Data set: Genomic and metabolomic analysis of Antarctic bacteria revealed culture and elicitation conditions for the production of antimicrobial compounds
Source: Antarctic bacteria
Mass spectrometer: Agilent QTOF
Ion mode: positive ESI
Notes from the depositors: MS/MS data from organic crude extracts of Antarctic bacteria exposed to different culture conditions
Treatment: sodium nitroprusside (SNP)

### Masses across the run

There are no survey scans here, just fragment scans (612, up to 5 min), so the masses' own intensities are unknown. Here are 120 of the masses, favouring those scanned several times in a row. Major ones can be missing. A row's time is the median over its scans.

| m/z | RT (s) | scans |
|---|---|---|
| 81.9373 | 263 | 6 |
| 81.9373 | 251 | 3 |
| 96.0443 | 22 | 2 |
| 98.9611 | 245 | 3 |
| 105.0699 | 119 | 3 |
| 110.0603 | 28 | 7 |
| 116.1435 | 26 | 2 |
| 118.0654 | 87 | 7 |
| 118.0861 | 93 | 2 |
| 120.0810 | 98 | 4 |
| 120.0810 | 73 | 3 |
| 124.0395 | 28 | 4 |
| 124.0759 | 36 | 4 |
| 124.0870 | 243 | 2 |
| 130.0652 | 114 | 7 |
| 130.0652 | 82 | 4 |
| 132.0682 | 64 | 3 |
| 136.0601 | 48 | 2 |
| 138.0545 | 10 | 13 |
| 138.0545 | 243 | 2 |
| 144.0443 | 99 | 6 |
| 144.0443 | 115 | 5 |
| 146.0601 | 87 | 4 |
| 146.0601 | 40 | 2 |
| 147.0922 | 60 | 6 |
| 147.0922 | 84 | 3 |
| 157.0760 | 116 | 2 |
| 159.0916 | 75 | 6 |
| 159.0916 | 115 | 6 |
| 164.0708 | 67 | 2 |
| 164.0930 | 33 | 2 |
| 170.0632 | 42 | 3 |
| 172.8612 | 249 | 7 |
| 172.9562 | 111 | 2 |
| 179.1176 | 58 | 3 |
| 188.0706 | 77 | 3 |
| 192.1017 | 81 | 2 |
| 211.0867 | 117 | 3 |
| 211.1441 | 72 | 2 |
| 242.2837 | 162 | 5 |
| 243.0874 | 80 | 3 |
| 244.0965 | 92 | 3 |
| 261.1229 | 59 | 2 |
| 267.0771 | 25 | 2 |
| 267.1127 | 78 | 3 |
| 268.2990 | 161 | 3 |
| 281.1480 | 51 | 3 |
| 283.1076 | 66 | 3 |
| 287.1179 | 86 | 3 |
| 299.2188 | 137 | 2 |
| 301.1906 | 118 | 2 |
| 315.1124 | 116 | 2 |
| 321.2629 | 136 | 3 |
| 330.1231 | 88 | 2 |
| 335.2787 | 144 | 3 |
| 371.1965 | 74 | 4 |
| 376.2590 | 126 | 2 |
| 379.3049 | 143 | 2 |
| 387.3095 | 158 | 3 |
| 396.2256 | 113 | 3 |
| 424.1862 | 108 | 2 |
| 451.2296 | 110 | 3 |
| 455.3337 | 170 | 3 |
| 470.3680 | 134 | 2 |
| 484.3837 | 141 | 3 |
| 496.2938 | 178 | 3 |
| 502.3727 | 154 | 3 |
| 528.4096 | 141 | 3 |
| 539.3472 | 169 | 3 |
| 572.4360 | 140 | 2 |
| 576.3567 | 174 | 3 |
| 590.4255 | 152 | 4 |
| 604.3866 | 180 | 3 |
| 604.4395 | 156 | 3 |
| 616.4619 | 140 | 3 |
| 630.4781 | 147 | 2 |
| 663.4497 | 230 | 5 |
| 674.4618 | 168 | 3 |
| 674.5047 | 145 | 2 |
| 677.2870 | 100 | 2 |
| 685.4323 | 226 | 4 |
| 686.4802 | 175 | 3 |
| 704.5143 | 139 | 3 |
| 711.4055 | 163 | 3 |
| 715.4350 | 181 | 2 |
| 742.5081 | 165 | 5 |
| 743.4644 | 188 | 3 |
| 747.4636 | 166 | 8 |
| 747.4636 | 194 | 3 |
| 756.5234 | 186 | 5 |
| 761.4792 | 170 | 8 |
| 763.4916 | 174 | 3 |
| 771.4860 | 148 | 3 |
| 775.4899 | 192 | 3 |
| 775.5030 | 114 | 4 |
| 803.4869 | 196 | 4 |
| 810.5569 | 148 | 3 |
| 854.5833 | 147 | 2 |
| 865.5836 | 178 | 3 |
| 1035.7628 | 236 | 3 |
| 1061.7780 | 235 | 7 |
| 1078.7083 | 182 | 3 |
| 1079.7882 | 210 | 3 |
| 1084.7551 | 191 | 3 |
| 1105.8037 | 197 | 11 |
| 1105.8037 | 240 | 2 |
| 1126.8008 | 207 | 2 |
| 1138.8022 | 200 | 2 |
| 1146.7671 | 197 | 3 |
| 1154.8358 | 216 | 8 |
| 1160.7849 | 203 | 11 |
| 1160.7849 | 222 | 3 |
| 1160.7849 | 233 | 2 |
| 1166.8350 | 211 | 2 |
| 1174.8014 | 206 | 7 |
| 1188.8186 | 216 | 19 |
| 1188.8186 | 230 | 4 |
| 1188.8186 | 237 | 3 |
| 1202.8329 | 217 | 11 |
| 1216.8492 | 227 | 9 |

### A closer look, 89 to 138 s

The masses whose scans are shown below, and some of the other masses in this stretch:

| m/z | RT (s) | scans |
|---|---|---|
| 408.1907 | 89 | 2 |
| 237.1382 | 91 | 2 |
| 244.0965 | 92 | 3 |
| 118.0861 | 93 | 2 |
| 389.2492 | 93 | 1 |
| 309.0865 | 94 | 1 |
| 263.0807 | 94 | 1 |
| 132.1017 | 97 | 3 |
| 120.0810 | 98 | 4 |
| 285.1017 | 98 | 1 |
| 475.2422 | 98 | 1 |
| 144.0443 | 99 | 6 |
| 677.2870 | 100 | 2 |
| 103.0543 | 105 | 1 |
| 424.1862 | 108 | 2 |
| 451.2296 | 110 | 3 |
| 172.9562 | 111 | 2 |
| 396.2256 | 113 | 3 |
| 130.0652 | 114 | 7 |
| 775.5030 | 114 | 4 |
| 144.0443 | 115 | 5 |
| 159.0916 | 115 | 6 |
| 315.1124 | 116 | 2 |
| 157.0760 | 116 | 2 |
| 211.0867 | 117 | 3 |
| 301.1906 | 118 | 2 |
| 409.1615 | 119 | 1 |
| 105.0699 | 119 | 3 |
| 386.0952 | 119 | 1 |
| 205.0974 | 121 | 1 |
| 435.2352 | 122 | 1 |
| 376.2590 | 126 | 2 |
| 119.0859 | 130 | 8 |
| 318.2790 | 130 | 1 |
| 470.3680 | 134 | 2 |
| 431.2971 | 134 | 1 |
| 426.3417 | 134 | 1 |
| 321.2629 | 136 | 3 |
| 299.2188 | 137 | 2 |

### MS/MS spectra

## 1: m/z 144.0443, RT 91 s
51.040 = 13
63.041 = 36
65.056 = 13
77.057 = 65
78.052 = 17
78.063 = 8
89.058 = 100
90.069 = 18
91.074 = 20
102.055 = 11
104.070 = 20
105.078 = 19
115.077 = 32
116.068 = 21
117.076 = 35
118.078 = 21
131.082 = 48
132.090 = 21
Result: Tentative composition C9H6NO+. A better scan would help confirm this. Much of the strong signal is not assigned to this ion.

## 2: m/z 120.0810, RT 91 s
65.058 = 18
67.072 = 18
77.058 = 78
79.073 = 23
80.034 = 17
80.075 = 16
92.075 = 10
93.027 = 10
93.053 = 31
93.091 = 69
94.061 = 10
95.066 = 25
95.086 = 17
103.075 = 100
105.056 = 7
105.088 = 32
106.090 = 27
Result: Composition C8H10N+; not identified further. A better scan would help confirm this.

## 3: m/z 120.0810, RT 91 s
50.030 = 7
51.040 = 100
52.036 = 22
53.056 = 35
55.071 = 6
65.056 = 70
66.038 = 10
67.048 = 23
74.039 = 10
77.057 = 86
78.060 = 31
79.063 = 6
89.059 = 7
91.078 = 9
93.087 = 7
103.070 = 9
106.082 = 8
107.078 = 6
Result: Composition C8H10N+; not identified further. A better scan would help confirm this. Much of the strong signal is not assigned to this ion.

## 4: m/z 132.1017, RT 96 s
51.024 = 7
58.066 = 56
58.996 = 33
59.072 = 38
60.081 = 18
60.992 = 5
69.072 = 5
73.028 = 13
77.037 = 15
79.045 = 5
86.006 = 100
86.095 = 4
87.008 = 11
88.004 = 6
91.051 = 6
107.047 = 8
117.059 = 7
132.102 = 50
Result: Likely formula C6H13NO2 ([M+H]+, ion C6H14NO2+).

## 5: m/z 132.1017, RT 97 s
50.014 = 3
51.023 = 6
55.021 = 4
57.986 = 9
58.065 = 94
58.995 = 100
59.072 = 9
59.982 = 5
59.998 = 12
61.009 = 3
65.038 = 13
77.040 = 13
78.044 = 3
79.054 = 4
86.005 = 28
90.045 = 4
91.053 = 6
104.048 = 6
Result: Likely formula C6H13NO2 ([M+H]+, ion C6H14NO2+). Much of the strong signal is not assigned to this ion.

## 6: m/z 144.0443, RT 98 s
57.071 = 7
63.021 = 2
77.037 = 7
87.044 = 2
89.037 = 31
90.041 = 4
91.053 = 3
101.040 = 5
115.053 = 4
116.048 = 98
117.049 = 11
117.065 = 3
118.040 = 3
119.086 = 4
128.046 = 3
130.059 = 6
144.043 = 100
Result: Composition C9H6NO+; not identified further. A better scan would help confirm this. (p = 0.98).
Peak assignments: 77.037 C6H5+; 89.037 C7H5+; 116.048 C8H6N+; 144.043 C9H6NO+ (precursor)

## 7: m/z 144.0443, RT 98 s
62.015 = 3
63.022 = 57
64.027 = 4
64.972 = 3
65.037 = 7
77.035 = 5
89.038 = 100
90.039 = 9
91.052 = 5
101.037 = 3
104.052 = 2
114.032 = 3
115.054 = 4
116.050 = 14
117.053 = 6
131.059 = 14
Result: Composition C9H6NO+; not identified further. (p = 1.00).
Peak assignments: 63.022 C5H3+; 89.038 C7H5+; 116.050 C8H6N+

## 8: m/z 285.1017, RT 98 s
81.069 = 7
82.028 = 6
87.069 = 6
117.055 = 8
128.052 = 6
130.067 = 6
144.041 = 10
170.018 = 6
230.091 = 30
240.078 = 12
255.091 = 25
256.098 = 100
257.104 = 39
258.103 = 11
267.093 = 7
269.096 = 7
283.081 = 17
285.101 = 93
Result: Likely formula C19H12N2O ([M+H]+, ion C19H13N2O+). (p = 0.86).
Peak assignments: 82.028 C4H4NO+; 240.078 C18H10N+; 255.091 C18H11N2+; 257.104 C18H13N2+; 267.093 C19H11N2+; 285.101 C19H13N2O+ (precursor)
Candidates for C19H12N2O [M+H]+, with the chance of each: 0.35 FICZ, O=Cc1c2[nH]c3ccccc3c2cc2[nH]c3ccccc3c12; 0.03 O=Cc1c2ccccc2n2ccc3c4ccccc4[nH]c3c12; 0.62 other

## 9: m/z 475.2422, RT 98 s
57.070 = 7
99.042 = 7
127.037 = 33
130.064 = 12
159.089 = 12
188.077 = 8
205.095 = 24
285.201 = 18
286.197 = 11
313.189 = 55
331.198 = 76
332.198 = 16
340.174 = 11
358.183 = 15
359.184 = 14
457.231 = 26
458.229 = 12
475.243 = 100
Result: Tentative composition C25H35N2O7+. (p = 0.59).
Peak assignments: 57.070 C4H9+; 99.042 C5H7O2+; 130.064 C9H8N+; 205.095 C11H13N2O2+; 313.189 C19H25N2O2+; 340.174 C17H26NO6+; 358.183 C17H28NO7+; 359.184 C21H27O5+; 457.231 C25H33N2O6+; 475.243 C25H35N2O7+ (precursor)

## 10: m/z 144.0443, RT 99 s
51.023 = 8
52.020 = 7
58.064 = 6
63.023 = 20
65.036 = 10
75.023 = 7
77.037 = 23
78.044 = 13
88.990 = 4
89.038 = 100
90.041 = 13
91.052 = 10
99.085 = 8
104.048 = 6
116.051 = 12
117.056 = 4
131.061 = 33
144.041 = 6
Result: Composition C9H6NO+; not identified further. A better scan would help confirm this. (p = 0.95).
Peak assignments: 51.023 C4H3+; 63.023 C5H3+; 77.037 C6H5+; 89.038 C7H5+

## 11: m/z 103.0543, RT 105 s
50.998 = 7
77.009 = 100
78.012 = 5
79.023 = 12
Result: Tentative composition C8H7+. Another ion of the same compound would help confirm this. Much of the strong signal is not assigned to this ion.

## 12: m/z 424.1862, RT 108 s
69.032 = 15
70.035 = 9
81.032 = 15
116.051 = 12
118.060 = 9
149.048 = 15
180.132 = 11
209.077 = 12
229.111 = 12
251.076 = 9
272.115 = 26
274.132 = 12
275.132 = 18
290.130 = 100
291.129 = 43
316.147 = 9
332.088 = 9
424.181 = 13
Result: Unassigned.

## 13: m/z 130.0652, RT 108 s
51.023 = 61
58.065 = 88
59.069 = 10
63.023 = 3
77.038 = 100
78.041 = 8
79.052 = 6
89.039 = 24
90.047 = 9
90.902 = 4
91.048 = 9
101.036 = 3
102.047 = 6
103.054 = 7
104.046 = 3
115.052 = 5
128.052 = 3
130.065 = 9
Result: Composition C9H8N+; not identified further. (p = 1.00).
Peak assignments: 51.023 C4H3+; 77.038 C6H5+; 89.039 C7H5+; 103.054 C8H7+; 130.065 C9H8N+ (precursor)

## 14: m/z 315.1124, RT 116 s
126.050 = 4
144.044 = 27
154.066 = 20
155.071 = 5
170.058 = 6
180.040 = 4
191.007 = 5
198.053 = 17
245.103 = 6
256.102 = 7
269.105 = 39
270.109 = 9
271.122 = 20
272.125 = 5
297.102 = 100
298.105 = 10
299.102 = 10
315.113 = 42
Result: Likely formula C20H14N2O2 ([M+H]+, ion C20H15N2O2+). (p = 0.88).
Peak assignments: 144.044 C9H6NO+; 154.066 C11H8N+; 170.058 C11H8NO+; 198.053 C12H8NO2+; 269.105 C19H13N2+; 271.122 C19H15N2+; 297.102 C20H13N2O+; 315.113 C20H15N2O2+ (precursor)
Candidates for C20H14N2O2 [M+H]+, with the chance of each: 0.12 3,4-bis(1H-indol-3-yl)-2H-furan-5-one, O=C1OCC(c2c[nH]c3ccccc23)=C1c1c[nH]c2ccccc12; 0.06 1,4-bis(1H-indol-2-yl)but-2-ene-1,4-dione, O=C(C=CC(=O)c1cc2ccccc2[nH]1)c1cc2ccccc2[nH]1; 0.04 O=C(O)C1=c2[nH]c3ccccc3c2=Cc2[nH]c3ccccc3c2C1 (in silico); 0.78 other

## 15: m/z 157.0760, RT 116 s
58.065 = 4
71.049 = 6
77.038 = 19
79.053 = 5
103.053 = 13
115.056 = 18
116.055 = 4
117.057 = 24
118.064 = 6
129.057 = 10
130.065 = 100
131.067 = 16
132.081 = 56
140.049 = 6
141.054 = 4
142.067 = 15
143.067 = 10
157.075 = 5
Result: Composition C10H9N2+; not identified further. (p = 0.98).
Peak assignments: 77.038 C6H5+; 79.053 C6H7+; 103.053 C8H7+; 118.064 C8H8N+; 130.065 C9H8N+; 140.049 C10H6N+; 157.075 C10H9N2+ (precursor)
Candidates for C10H10N2O [M+H-H2O]+, with the chance of each: 0.08 indole-3-acetamide, NC(=O)Cc1c[nH]c2ccccc12; 0.04 (NE)-N-[2-(1H-indol-3-yl)ethylidene]hydroxylamine, ON=CCc1c[nH]c2ccccc12; 0.88 other

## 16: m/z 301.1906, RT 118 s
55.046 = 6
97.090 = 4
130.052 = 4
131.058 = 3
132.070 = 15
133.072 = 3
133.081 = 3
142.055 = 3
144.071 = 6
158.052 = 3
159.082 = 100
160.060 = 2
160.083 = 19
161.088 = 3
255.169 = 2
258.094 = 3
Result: Tentative composition C18H25N2O2+.

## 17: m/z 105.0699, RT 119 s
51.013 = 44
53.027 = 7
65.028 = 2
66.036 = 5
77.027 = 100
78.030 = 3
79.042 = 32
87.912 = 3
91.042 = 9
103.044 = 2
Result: Composition C8H9+; not identified further. A better scan would help confirm this. Much of the strong signal is not assigned to this ion.

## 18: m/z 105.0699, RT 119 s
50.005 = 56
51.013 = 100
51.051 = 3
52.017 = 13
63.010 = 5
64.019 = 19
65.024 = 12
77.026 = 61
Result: Tentative composition C8H9+. Much of the strong signal is not assigned to this ion.

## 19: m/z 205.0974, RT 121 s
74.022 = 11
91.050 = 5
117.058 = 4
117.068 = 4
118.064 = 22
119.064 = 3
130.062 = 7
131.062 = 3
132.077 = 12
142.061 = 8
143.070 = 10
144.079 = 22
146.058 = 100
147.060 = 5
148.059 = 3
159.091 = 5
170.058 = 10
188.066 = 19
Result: [M+H]+ of Tryptophan (C11H12N2O2); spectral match. NC(Cc1c[nH]c2ccccc12)C(=O)O.
Peak assignments: 74.022 C2H4NO2+; 91.050 C2H7N2O2+; 117.068 C9H9+; 118.064 C8H8N+; 144.079 C10H10N+; 146.058 C9H8NO+; 159.091 C10H11N2+ tryptophan immonium; 170.058 C11H8NO+

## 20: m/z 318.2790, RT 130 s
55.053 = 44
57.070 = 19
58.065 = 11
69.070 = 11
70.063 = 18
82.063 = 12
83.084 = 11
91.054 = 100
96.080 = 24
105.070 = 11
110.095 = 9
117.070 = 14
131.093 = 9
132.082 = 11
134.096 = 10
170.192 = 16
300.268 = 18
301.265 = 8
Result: Composition C21H36NO+; not identified further. (p = 1.00).
Peak assignments: 55.053 C4H7+; 57.070 C4H9+; 58.065 C3H8N+; 69.070 C5H9+; 70.063 C4H8N+; 82.063 C5H8N+; 83.084 C6H11+; 91.054 C7H7+; 96.080 C6H10N+; 105.070 C8H9+; 110.095 C7H12N+; 117.070 C9H9+; 132.082 C9H10N+; 134.096 C9H12N+; 300.268 C21H34N+

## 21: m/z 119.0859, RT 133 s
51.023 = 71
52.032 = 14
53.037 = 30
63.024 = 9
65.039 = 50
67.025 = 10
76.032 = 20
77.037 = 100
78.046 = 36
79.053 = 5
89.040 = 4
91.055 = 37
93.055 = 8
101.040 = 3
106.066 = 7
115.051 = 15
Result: Composition C9H11+; not identified further. (p = 0.99).
Peak assignments: 51.023 C4H3+; 53.037 C4H5+; 63.024 C5H3+; 65.039 C5H5+; 77.037 C6H5+; 79.053 C6H7+; 91.055 C7H7+

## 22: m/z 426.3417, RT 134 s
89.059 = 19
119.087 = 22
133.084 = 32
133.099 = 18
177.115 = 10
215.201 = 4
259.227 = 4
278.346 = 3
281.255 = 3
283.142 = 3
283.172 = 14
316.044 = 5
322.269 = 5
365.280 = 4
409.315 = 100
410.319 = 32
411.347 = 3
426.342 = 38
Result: Likely formula C21H44O7 ([M+NH4]+, ion C21H48NO7+). (p = 0.87). Likely class: Organooxygen compounds.
Peak assignments: 89.059 C4H9O2+; 133.084 C6H13O3+; 283.172 C12H27O7+; 409.315 C21H45O7+; 426.342 C21H48NO7+ (precursor)
Candidates for C21H44O7 [M+NH4]+, with the chance of each: 0.34 CCCCCCCCCOCCOCCOCCOCCOCCOCCO; 0.66 other

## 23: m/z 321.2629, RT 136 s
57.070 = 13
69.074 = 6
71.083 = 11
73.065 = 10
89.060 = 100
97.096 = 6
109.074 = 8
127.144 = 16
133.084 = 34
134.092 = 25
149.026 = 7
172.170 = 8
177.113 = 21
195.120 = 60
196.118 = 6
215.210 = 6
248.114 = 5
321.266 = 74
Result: Likely formula C17H36O5 ([M+H]+, ion C17H37O5+). (p = 0.92). Likely class: Organooxygen compounds.
Peak assignments: 57.070 C4H9+; 73.065 C4H9O+; 321.266 C17H37O5+ (precursor)
Candidates for C17H36O5 [M+H]+, with the chance of each: 0.49 2-[2-[2-(2-nonoxyethoxy)ethoxy]ethoxy]ethanol, CCCCCCCCCOCCOCCOCCOCCO; 0.04 2-[2-[2-[2-(7-methyloctoxy)ethoxy]ethoxy]ethoxy]ethanol, CC(C)CCCCCCOCCOCCOCCOCCO; 0.04 2-[2-[2-[2-(2-methyloctoxy)ethoxy]ethoxy]ethoxy]ethanol, CCCCCCC(C)COCCOCCOCCOCCO; 0.04 2-[2-[2-[2-(3-methyloctoxy)ethoxy]ethoxy]ethoxy]ethanol, CCCCCC(C)CCOCCOCCOCCOCCO; 0.03 2-[2-[2-[2-(6-methyloctoxy)ethoxy]ethoxy]ethoxy]ethanol, CCC(C)CCCCCOCCOCCOCCOCCO; 0.36 other

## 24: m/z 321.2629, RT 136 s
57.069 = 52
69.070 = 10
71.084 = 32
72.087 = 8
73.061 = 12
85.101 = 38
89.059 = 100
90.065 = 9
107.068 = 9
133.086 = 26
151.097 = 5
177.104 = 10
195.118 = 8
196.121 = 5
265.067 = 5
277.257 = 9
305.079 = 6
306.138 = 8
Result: Likely formula C17H36O5 ([M+H]+, ion C17H37O5+). (p = 0.97).
Peak assignments: 57.069 C4H9+; 69.070 C5H9+; 71.084 C5H11+; 85.101 C6H13+; 107.068 C4H11O3+; 151.097 C6H15O4+
Candidates for C17H36O5 [M+H]+, with the chance of each: 0.43 2-[2-[2-(2-nonoxyethoxy)ethoxy]ethoxy]ethanol, CCCCCCCCCOCCOCCOCCOCCO; 0.57 other

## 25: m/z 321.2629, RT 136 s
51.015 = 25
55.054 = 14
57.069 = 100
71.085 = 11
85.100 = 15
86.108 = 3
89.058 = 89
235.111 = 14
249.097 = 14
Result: Likely formula C17H36O5 ([M+H]+, ion C17H37O5+). (p = 0.96). Likely class: Organooxygen compounds.
Peak assignments: 55.054 C4H7+; 57.069 C4H9+; 71.085 C5H11+; 85.100 C6H13+
Candidates for C17H36O5 [M+H]+, with the chance of each: 0.48 2-[2-[2-(2-nonoxyethoxy)ethoxy]ethoxy]ethanol, CCCCCCCCCOCCOCCOCCOCCO; 0.52 other

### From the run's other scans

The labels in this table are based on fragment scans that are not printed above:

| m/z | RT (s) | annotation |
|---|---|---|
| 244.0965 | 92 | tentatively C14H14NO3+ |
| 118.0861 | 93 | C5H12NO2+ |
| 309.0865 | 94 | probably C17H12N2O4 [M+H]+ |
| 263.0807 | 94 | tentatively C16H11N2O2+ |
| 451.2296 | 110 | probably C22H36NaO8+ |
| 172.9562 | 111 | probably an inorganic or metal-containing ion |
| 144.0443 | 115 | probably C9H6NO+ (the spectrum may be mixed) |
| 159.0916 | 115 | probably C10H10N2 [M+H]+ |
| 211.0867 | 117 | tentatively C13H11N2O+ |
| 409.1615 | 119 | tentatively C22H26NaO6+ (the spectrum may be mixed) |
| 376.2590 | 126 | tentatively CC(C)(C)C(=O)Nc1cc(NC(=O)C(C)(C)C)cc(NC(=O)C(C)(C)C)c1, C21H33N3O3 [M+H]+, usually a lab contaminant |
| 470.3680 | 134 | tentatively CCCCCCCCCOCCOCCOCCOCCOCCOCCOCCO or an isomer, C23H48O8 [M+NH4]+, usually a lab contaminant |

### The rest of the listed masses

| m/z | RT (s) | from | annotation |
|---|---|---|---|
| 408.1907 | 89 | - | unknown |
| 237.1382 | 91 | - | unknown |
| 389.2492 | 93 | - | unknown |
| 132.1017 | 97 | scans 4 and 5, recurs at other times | probably C6H13NO2 [M+H]+ (perhaps background, or a peak's tail) |
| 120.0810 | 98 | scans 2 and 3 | probably C8H10N+ |
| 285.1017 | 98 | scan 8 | probably C19H12N2O [M+H]+ |
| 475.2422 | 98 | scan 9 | tentatively C25H35N2O7+ |
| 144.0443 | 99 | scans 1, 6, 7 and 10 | tentatively C9H6NO+ (the spectrum may be mixed) |
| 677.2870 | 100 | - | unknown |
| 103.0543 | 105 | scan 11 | tentatively C8H7+ (the spectrum may be mixed) |
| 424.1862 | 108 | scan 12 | unknown |
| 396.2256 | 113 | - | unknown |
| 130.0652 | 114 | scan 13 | C9H8N+ |
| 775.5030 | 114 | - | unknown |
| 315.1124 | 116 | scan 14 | probably C20H14N2O2 [M+H]+ |
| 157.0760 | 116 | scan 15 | C10H9N2+ |
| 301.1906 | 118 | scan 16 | tentatively C18H25N2O2+ |
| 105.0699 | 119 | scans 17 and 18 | probably C8H9+ (the spectrum may be mixed) |
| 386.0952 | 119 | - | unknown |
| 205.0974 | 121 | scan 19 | putatively Tryptophan, C11H12N2O2 [M+H]+ |
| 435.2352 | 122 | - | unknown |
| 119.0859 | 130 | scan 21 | C9H11+ |
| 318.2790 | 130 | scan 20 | C21H36NO+ |
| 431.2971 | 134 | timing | probably [M+Na]+ of the molecule that gives 426.3417 (C21H44O7) |
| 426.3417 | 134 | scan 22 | probably C21H44O7 [M+NH4]+ |
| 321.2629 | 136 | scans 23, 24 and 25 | probably C17H36O5 [M+H]+ |
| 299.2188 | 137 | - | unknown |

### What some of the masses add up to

- At 134 s, 2 masses probably come from one molecule, C21H44O7: 426.3417 [M+NH4]+ and 431.2971 [M+Na]+.